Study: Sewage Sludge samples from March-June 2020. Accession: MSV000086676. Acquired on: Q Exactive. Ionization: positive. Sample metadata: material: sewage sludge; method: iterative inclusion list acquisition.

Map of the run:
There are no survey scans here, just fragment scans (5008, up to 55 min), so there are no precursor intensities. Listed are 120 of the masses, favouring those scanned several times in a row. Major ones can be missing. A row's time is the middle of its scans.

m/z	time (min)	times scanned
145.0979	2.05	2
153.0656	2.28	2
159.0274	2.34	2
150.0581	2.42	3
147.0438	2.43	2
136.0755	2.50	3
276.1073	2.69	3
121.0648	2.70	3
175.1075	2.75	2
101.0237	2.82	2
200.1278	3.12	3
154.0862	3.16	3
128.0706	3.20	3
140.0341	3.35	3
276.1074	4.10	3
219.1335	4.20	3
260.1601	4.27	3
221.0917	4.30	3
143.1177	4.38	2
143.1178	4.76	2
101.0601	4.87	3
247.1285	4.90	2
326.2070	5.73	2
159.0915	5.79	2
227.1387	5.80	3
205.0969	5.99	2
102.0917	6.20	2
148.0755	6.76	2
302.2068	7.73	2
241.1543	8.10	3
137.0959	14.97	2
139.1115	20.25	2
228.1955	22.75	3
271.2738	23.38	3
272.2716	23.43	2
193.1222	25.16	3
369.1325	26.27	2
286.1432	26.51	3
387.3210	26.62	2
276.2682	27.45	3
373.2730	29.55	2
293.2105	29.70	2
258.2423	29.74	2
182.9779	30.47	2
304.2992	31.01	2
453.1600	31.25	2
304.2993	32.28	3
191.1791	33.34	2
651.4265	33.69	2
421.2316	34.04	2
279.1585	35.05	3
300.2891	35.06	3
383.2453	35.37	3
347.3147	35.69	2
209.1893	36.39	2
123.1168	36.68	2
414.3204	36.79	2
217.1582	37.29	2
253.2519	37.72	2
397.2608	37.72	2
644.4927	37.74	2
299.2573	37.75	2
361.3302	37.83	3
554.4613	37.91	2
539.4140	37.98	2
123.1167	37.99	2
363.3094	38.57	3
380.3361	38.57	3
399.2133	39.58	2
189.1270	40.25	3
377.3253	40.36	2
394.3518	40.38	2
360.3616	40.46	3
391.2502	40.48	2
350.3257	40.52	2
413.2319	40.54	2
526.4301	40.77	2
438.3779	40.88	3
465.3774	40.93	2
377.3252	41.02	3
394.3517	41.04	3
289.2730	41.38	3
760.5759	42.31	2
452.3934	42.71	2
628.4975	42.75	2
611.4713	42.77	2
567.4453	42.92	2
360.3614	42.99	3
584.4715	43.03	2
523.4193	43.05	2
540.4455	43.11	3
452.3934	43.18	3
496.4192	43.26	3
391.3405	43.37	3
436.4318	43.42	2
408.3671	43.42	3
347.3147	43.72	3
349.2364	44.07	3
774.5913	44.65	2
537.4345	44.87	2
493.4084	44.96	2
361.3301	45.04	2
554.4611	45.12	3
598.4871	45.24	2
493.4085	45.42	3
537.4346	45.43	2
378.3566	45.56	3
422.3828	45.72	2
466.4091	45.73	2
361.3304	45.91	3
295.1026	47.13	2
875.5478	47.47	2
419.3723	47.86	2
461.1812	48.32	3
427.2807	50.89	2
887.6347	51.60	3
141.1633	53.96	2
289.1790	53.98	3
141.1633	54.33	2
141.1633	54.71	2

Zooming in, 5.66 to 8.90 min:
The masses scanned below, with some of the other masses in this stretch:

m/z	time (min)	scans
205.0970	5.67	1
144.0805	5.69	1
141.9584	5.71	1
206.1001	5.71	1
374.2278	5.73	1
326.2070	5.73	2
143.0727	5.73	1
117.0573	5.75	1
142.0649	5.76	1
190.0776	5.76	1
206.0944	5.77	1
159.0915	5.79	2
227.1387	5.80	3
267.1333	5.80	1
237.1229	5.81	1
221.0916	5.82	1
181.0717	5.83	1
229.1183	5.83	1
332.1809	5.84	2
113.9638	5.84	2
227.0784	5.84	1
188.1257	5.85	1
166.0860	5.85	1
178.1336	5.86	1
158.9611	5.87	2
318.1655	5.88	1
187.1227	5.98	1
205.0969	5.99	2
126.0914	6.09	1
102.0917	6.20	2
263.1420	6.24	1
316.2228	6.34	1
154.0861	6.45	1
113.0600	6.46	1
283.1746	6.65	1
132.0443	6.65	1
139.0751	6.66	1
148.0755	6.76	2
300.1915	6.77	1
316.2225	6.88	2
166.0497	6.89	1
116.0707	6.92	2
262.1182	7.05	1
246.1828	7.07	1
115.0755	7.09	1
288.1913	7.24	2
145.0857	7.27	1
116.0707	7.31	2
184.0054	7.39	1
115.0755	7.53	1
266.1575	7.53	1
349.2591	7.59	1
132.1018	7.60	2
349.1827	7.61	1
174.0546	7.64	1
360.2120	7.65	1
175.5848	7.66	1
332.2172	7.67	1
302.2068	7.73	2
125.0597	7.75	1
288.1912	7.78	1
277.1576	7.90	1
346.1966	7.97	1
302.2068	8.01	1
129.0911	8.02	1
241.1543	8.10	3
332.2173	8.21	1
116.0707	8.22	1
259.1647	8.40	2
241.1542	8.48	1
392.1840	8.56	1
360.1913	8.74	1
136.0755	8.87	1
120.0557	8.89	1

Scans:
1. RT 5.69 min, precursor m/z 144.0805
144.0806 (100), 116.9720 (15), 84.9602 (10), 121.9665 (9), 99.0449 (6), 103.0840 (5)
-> Tentative composition C10H10N+. Possibly formed in the source.

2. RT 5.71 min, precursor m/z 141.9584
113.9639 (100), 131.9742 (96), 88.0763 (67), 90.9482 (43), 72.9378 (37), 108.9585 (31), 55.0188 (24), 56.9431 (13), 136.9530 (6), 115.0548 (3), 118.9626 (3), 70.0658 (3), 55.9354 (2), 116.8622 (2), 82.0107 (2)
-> Reads as inorganic or metal-containing ion. Confidence 0.80.

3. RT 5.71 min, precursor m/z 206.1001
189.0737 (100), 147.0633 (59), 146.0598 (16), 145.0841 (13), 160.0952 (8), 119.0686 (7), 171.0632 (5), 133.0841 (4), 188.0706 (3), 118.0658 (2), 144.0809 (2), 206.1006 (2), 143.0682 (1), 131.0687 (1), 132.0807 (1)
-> Composition C11H13N2O2+; not identified further. What was isolated is the M+1 isotope of that ion.

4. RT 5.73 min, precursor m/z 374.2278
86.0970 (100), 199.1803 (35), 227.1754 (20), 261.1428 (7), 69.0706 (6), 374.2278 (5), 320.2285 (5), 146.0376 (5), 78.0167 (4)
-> Tentatively Ile-Ile-Glu, CCC(C)C(N)C(=O)NC(C(=O)NC(CCC(=O)O)C(=O)O)C(C)CC or a related isomer (C17H31N3O6, [M+H]+). Confidence 0.51.
Peak formulas, by exact mass: 374.2278: C17H32N3O6+ precursor; 227.1754: C12H23N2O2+ loss of C5H9NO4; 199.1803: C11H23N2O+ loss of C6H9NO5; 86.0970: C5H12N+; 69.0706: C5H9+
Candidates for C17H31N3O6 [M+H]+, with the chance of each: Ile-Ile-Glu, CCC(C)C(N)C(=O)NC(C(=O)NC(CCC(=O)O)C(=O)O)C(C)CC 0.16; Leu-Leu-Glu, CC(C)CC(N)C(=O)NC(CC(C)C)C(=O)NC(CCC(=O)O)C(=O)O 0.10; Ile-Leu-Glu, CCC(C)C(N)C(=O)NC(CC(C)C)C(=O)NC(CCC(=O)O)C(=O)O 0.07; Leu-Ile-Glu, CCC(C)C(NC(=O)C(N)CC(C)C)C(=O)NC(CCC(=O)O)C(=O)O 0.05; not listed 0.62

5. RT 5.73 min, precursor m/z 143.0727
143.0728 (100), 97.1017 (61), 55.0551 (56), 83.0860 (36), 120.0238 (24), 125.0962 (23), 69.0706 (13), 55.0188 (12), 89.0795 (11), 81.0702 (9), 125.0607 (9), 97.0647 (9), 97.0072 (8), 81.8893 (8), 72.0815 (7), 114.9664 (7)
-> Low-mass fragments fit 83.0860 C6H11+, 81.0702 C6H9+.

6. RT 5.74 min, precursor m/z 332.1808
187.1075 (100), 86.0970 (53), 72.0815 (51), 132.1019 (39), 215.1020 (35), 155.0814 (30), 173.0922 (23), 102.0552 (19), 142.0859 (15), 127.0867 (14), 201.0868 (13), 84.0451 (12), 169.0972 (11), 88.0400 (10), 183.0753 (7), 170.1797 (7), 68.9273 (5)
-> Tentatively Asp-Val-Val, CC(C)C(NC(=O)C(NC(=O)C(N)CC(=O)O)C(C)C)C(=O)O or a related isomer (C14H25N3O6, [M+H]+). Confidence 0.61. Class: Polypeptides.
Peak formulas, by exact mass: 201.0868: C8H13N2O4+ loss of C6H13NO2; 187.1075: C8H15N2O3+ loss of C6H11NO3; 173.0922: C7H13N2O3+ loss of C7H13NO3; 169.0972: C8H13N2O2+ loss of C6H13NO4; 155.0814: C7H11N2O2+ loss of C7H15NO4; 142.0859: C7H12NO2+ loss of C7H14N2O4; 132.1019: C6H14NO2+; 127.0867: C6H11N2O+; 102.0552: C4H8NO2+; 88.0400: C3H6NO2+; 86.0970: C5H12N+; 84.0451: C4H6NO+; 72.0815: C4H10N+

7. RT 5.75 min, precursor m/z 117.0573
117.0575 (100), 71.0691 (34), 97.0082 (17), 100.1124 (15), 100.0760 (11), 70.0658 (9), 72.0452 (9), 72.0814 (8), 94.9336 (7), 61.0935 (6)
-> No annotation.

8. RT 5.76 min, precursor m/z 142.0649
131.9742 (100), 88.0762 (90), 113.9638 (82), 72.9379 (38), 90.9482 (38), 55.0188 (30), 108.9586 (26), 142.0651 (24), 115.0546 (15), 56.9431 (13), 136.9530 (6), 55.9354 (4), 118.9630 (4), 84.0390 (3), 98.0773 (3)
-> Reads as inorganic or metal-containing ion. Confidence 0.80.

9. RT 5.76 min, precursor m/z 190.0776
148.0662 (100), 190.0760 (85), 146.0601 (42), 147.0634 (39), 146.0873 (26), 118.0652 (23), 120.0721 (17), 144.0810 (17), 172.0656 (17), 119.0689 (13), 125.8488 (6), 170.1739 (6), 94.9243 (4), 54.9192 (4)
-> Neutral losses: CO2 to 146.0873.

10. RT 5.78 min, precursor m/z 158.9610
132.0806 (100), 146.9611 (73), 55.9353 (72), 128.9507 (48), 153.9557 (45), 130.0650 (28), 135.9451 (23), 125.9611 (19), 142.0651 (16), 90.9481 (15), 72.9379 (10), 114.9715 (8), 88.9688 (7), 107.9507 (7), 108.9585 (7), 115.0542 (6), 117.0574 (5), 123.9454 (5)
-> Reads as inorganic or metal-containing ion. Confidence 0.80.

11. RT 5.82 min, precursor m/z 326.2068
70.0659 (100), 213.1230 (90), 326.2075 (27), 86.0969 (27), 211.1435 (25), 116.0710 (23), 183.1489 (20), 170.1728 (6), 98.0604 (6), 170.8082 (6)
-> Tentatively Ile-Pro-Pro, CCC(C)C(N)C(=O)N1CCCC1C(=O)N1CCCC1C(=O)O or a related isomer (C16H27N3O4, [M+H]+). Confidence 0.57. Class: Polypeptides.
Peak formulas, by exact mass: 326.2075: C16H28N3O4+ precursor; 213.1230: C10H17N2O3+ loss of C6H11NO; 183.1489: C10H19N2O+ loss of C6H9NO3; 116.0710: C5H10NO2+; 98.0604: C5H8NO+; 86.0969: C5H12N+; 70.0659: C4H8N+

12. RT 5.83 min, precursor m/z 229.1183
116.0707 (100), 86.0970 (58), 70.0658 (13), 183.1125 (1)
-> Tentative composition C10H17N2O4+. Confidence 0.59. Class: Carboxylic acids and derivatives.
Peak formulas, by exact mass: 116.0707: C5H10NO2+ loss of C5H7NO2; 86.0970: C5H12N+ loss of C5H5NO4; 70.0658: C4H8N+ loss of C6H9NO4

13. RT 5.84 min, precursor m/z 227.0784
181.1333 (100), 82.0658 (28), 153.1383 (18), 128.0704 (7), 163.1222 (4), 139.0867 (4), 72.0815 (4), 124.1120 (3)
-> Composition C11H12N2NaO2+; not identified further. Another ion of the same compound would help confirm this. Some main peaks are unassigned, so the spectrum may be mixed.

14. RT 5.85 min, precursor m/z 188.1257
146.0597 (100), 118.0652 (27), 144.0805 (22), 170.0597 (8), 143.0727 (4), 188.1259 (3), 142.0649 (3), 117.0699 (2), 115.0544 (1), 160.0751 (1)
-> Tentative composition C12H15N2+. What was isolated is the M+1 isotope of that ion.

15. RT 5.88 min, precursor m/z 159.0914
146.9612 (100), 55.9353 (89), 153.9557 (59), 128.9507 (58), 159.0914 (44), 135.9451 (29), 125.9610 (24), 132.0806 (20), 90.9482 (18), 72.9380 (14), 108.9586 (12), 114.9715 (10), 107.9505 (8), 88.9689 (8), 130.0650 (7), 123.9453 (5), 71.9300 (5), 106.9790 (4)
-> Reads as inorganic or metal-containing ion. Confidence 0.80.

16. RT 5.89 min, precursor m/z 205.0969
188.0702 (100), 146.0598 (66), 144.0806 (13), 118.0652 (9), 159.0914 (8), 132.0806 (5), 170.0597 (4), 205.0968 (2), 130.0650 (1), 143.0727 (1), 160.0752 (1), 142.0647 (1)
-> Likely Tryptophan, NC(Cc1c[nH]c2ccccc12)C(=O)O (C11H12N2O2, [M+H]+). Confidence 0.84. Class: Indoles and derivatives.
Peak formulas, by exact mass: 205.0968: C11H13N2O2+ precursor; 188.0702: C11H10NO2+ loss of NH3; 170.0597: C11H8NO+ loss of H2O + NH3; 159.0914: C10H11N2+ tryptophan immonium; 146.0598: C9H8NO+ loss of C2H5NO; 144.0806: C10H10N+ loss of CH3NO2; 132.0806: C9H10N+ loss of C2H3NO2; 118.0652: C8H8N+ loss of C3H5NO2
Candidates for C11H12N2O2 [M+H]+, with the chance of each: Tryptophan, NC(Cc1c[nH]c2ccccc12)C(=O)O 0.84; not listed 0.16

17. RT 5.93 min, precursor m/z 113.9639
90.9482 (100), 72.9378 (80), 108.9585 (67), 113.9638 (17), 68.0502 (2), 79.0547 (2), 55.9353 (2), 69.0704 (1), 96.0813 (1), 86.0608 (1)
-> Probably not a sample metabolite as such: iron adduct ion, FeC2H4NO+. Confidence 0.97.

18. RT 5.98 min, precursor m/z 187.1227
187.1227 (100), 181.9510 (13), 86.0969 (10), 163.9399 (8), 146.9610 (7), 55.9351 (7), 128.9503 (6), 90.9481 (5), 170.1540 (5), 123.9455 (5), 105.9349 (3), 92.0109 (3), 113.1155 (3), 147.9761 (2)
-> Composition C12H15N2+; not identified further. This scan alone may not settle the call.

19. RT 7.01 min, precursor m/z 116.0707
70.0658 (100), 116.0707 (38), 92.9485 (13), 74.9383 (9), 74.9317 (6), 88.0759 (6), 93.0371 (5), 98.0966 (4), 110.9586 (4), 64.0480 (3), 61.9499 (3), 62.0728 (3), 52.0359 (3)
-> Best structure, with high confidence: Proline, O=C(O)C1CCCN1 (C5H9NO2, [M+H]+). Confidence 0.95. Class: Carboxylic acids and derivatives.
Peak formulas, by exact mass: 116.0707: C5H10NO2+ precursor; 88.0759: C4H10NO+ loss of CO; 70.0658: C4H8N+ pyrrolinium (proline/pyrrolidine immonium)
Candidates for C5H9NO2 [M+H]+, with the chance of each: Proline, O=C(O)C1CCCN1 0.95; not listed 0.05

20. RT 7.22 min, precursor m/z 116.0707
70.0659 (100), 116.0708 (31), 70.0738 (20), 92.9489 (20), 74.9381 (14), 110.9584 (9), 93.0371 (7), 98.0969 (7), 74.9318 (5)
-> Best structure, with high confidence: Proline, O=C(O)C1CCCN1 (C5H9NO2, [M+H]+). Confidence 0.96. Class: Carboxylic acids and derivatives.
Peak formulas, by exact mass: 116.0708: C5H10NO2+ precursor; 70.0659: C4H8N+ pyrrolinium (proline/pyrrolidine immonium)
Candidates for C5H9NO2 [M+H]+, with the chance of each: Proline, O=C(O)C1CCCN1 0.96; not listed 0.04

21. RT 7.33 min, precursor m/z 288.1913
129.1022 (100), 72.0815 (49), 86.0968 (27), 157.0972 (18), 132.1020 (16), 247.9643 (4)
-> C13H26N3O4+; most likely C13H25N3O4 as [M+H]+. No structure assigned. Confidence 1.00. Class: Carboxylic acids and derivatives.
Peak formulas, by exact mass: 157.0972: C7H13N2O2+ loss of C6H13NO2; 132.1020: C6H14NO2+ loss of C7H12N2O2; 129.1022: C6H13N2O+ loss of C7H13NO3; 86.0968: C5H12N+; 72.0815: C4H10N+
Candidates for C13H25N3O4 [M+H]+, with the chance of each: Gly-Val-Leu, CC(C)CC(NC(=O)C(NC(=O)CN)C(C)C)C(=O)O 0.32; Gly-Val-Ile, CCC(C)C(NC(=O)C(NC(=O)CN)C(C)C)C(=O)O 0.07; not listed 0.61

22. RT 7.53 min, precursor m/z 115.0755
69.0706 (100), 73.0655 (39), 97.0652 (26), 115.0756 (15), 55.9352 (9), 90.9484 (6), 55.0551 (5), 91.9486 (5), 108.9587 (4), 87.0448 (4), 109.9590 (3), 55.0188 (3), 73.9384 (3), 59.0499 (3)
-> C6H11O2+; most likely C6H10O2 as [M+H]+. No structure assigned. Confidence 0.98. Class: Lactones.
Peak formulas, by exact mass: 115.0756: C6H11O2+ precursor; 97.0652: C6H9O+ loss of H2O; 73.0655: C4H9O+ loss of C2H2O; 69.0706: C5H9+ loss of CH2O2; 55.0551: C4H7+ loss of C2H4O2
Candidates for C6H10O2 [M+H]+, with the chance of each: Caprolactone, O=C1CCCCCO1 0.35; not listed 0.65

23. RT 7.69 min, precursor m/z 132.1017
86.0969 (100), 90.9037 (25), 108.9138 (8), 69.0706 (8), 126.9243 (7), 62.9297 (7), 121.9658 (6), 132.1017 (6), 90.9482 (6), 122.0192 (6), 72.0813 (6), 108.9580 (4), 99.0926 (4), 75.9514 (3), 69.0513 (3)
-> Composition C6H14NO2+; not identified further. Confidence 1.00. Class: Carboxylic acids and derivatives. Possibly formed in the source.
Peak formulas, by exact mass: 132.1017: C6H14NO2+ precursor; 86.0969: C5H12N+ loss of CH2O2; 72.0813: C4H10N+ loss of C2H4O2; 69.0706: C5H9+ loss of CH5NO2

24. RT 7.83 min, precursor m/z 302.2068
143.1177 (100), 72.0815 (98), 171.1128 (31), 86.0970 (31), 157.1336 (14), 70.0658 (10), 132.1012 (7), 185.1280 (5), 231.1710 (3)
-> C14H28N3O4+; most likely C14H27N3O4 as [M+H]+. No structure assigned. Confidence 1.00.
Peak formulas, by exact mass: 185.1280: C9H17N2O2+ loss of C5H11NO2; 171.1128: C8H15N2O2+ loss of C6H13NO2; 157.1336: C8H17N2O+ loss of C6H11NO3; 143.1177: C7H15N2O+ loss of C7H13NO3; 132.1012: C6H14NO2+ loss of C8H14N2O2; 86.0970: C5H12N+; 72.0815: C4H10N+; 70.0658: C4H8N+
Candidates for C14H27N3O4 [M+H]+, with the chance of each: Ala-Val-Ile, CCC(C)C(NC(=O)C(NC(=O)C(C)N)C(C)C)C(=O)O 0.18; Ala-Val-Leu, CC(C)CC(NC(=O)C(NC(=O)C(C)N)C(C)C)C(=O)O 0.12; not listed 0.70

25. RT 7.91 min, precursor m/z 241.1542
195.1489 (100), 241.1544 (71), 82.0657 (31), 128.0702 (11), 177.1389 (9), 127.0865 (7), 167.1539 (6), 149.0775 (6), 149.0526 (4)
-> C12H21N2O3+; most likely C12H20N2O3 as [M+H]+. No structure assigned. Confidence 0.94. Class: Carboxylic acids and derivatives.
Peak formulas, by exact mass: 241.1544: C12H21N2O3+ precursor; 195.1489: C11H19N2O+ loss of CH2O2; 177.1389: C11H17N2+ loss of CH2O2 + H2O; 167.1539: C10H19N2+ loss of C2H2O3; 128.0702: C6H10NO2+ loss of C6H11NO; 127.0865: C6H11N2O+ loss of C6H10O2; 82.0657: C5H8N+ loss of C7H13NO3
Candidates for C12H20N2O3 [M+H]+, with the chance of each: CCC(C)C(NC(=O)C1=NCCCC1)C(=O)O (in silico) 0.13; CC(C)CC(NC(=O)C1=NCCCC1)C(=O)O (in silico) 0.05; CCC(C)C(NC(=O)C(C)=C1CNC1)C(=O)O 0.03; not listed 0.79

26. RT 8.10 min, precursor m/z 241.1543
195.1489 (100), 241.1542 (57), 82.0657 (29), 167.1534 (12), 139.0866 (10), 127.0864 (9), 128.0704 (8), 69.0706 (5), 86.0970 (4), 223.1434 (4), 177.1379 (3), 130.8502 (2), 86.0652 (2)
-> C12H21N2O3+; most likely C12H20N2O3 as [M+H]+. No structure assigned. Confidence 0.95. Class: Carboxylic acids and derivatives.
Peak formulas, by exact mass: 241.1542: C12H21N2O3+ precursor; 195.1489: C11H19N2O+ loss of CH2O2; 139.0866: C7H11N2O+ loss of C5H10O2; 128.0704: C6H10NO2+ loss of C6H11NO; 127.0864: C6H11N2O+ loss of C6H10O2; 86.0970: C5H12N+ loss of C7H9NO3; 82.0657: C5H8N+ loss of C7H13NO3; 69.0706: C5H9+ loss of C7H12N2O3
Candidates for C12H20N2O3 [M+H]+, with the chance of each: CCC(C)C(NC(=O)C1=NCCCC1)C(=O)O (in silico) 0.13; CC(C)CC(NC(=O)C1=NCCCC1)C(=O)O (in silico) 0.05; CCC(C)C(NC(=O)C(C)=C1CNC1)C(=O)O 0.03; not listed 0.79

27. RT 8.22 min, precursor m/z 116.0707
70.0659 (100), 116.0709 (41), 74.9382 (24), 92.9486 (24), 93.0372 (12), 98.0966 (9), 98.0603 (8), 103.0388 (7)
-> Best structure, with high confidence: Proline, O=C(O)C1CCCN1 (C5H9NO2, [M+H]+). Confidence 0.95. Class: Carboxylic acids and derivatives.
Peak formulas, by exact mass: 116.0709: C5H10NO2+ precursor; 98.0603: C5H8NO+ loss of H2O; 70.0659: C4H8N+ pyrrolinium (proline/pyrrolidine immonium)
Candidates for C5H9NO2 [M+H]+, with the chance of each: Proline, O=C(O)C1CCCN1 0.95; not listed 0.05

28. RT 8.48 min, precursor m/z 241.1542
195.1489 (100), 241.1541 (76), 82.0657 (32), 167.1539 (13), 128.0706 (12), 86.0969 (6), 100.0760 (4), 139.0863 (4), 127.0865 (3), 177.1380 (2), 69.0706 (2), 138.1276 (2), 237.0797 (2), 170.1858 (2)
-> C12H21N2O3+; most likely C12H20N2O3 as [M+H]+. No structure assigned. Confidence 0.95. Class: Carboxylic acids and derivatives.
Peak formulas, by exact mass: 241.1541: C12H21N2O3+ precursor; 195.1489: C11H19N2O+ loss of CH2O2; 167.1539: C10H19N2+ loss of C2H2O3; 128.0706: C6H10NO2+ loss of C6H11NO; 86.0969: C5H12N+ loss of C7H9NO3; 82.0657: C5H8N+ loss of C7H13NO3
Candidates for C12H20N2O3 [M+H]+, with the chance of each: CCC(C)C(NC(=O)C1=NCCCC1)C(=O)O (in silico) 0.13; CC(C)CC(NC(=O)C1=NCCCC1)C(=O)O (in silico) 0.05; CCC(C)C(NC(=O)C(C)=C1CNC1)C(=O)O 0.03; not listed 0.79

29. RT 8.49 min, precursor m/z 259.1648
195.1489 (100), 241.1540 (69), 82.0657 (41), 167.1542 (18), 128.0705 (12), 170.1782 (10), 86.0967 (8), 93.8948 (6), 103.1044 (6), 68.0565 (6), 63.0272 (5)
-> C12H23N2O4+; most likely C12H22N2O4 as [M+H]+. No structure assigned. Confidence 0.93. Class: Carboxylic acids and derivatives.
Peak formulas, by exact mass: 195.1489: C11H19N2O+ loss of CH2O2 + H2O; 167.1542: C10H19N2+ loss of C2H4O4; 128.0705: C6H10NO2+ loss of C6H13NO2; 86.0967: C5H12N+ loss of C7H11NO4; 82.0657: C5H8N+ loss of C7H15NO4

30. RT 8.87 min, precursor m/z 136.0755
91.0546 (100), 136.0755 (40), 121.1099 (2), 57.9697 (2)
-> Composition C8H10NO+; not identified further. Confidence 1.00.
Peak formulas, by exact mass: 136.0755: C8H10NO+ precursor; 91.0546: C7H7+ loss of CH3NO

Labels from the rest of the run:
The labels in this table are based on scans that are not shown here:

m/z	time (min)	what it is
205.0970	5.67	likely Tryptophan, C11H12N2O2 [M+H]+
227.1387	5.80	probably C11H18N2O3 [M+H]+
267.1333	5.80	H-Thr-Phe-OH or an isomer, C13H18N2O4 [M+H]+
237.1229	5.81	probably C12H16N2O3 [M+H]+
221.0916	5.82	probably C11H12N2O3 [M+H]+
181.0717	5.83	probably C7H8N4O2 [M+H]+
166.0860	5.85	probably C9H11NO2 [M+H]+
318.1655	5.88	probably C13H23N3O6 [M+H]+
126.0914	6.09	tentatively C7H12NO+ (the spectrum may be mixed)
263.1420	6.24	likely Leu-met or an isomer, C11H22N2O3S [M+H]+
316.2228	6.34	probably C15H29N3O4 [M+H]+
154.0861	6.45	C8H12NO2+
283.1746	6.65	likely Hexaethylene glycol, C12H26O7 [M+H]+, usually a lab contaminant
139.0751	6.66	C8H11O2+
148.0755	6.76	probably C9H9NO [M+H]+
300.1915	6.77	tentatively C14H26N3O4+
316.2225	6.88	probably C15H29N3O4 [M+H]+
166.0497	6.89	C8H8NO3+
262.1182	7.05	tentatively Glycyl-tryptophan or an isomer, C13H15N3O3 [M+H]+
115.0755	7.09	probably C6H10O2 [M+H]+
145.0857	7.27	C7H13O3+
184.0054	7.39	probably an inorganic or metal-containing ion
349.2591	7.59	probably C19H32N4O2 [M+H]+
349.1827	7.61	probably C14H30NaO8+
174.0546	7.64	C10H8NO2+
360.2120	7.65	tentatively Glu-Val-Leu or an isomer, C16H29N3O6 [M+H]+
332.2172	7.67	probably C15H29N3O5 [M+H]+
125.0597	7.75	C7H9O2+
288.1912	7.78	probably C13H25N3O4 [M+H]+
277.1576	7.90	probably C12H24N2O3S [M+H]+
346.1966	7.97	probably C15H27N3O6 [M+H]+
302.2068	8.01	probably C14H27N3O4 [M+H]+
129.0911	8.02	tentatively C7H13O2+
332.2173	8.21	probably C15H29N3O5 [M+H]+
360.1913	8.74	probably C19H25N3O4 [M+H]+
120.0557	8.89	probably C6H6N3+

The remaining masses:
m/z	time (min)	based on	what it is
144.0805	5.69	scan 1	tentatively C10H10N+
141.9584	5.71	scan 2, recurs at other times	probably an inorganic or metal-containing ion (perhaps background, or a peak's tail)
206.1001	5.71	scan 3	perhaps an isotope peak of C11H13N2O2+
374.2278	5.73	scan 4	tentatively Ile-Ile-Glu or an isomer, C17H31N3O6 [M+H]+
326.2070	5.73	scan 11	tentatively Ile-Pro-Pro or an isomer, C16H27N3O4 [M+H]+
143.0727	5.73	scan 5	unassigned
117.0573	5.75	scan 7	unassigned
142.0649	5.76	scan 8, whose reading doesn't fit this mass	unassigned
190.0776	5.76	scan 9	unassigned
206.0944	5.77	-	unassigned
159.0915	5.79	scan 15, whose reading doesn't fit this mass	unassigned
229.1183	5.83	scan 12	tentatively C10H17N2O4+
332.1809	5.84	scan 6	tentatively Asp-Val-Val or an isomer, C14H25N3O6 [M+H]+
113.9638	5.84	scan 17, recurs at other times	probably an iron adduct ion (perhaps background, or a peak's tail)
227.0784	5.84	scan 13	probably C11H12N2NaO2+ (the spectrum may be mixed)
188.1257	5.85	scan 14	perhaps an isotope peak of C12H15N2+
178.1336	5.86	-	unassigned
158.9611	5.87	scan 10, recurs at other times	probably an inorganic or metal-containing ion (perhaps background, or a peak's tail)
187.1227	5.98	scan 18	probably C12H15N2+
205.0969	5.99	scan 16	likely Tryptophan, C11H12N2O2 [M+H]+
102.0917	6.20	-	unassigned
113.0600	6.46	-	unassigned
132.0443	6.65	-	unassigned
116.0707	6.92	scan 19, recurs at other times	Proline, C5H9NO2 [M+H]+ (perhaps background, or a peak's tail)
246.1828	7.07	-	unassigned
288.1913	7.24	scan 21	probably C13H25N3O4 [M+H]+
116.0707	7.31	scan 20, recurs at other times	Proline, C5H9NO2 [M+H]+ (perhaps background, or a peak's tail)
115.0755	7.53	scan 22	probably C6H10O2 [M+H]+
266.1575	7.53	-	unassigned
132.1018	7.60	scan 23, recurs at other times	C6H14NO2+ (perhaps background, or a peak's tail)
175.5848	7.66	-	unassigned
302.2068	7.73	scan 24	probably C14H27N3O4 [M+H]+
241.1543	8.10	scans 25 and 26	probably C12H20N2O3 [M+H]+
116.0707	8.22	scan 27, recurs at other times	Proline, C5H9NO2 [M+H]+ (perhaps background, or a peak's tail)
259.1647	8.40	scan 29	probably C12H22N2O4 [M+H]+
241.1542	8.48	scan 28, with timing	probably [M+H-H2O]+ of the molecule that gives 259.1647 (C12H22N2O4)
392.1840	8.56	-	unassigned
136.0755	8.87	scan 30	C8H10NO+

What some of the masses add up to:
- At 8.40 min, 2 masses probably come from one molecule, C12H22N2O4: 259.1647 [M+H]+ and 241.1542 [M+H-H2O]+.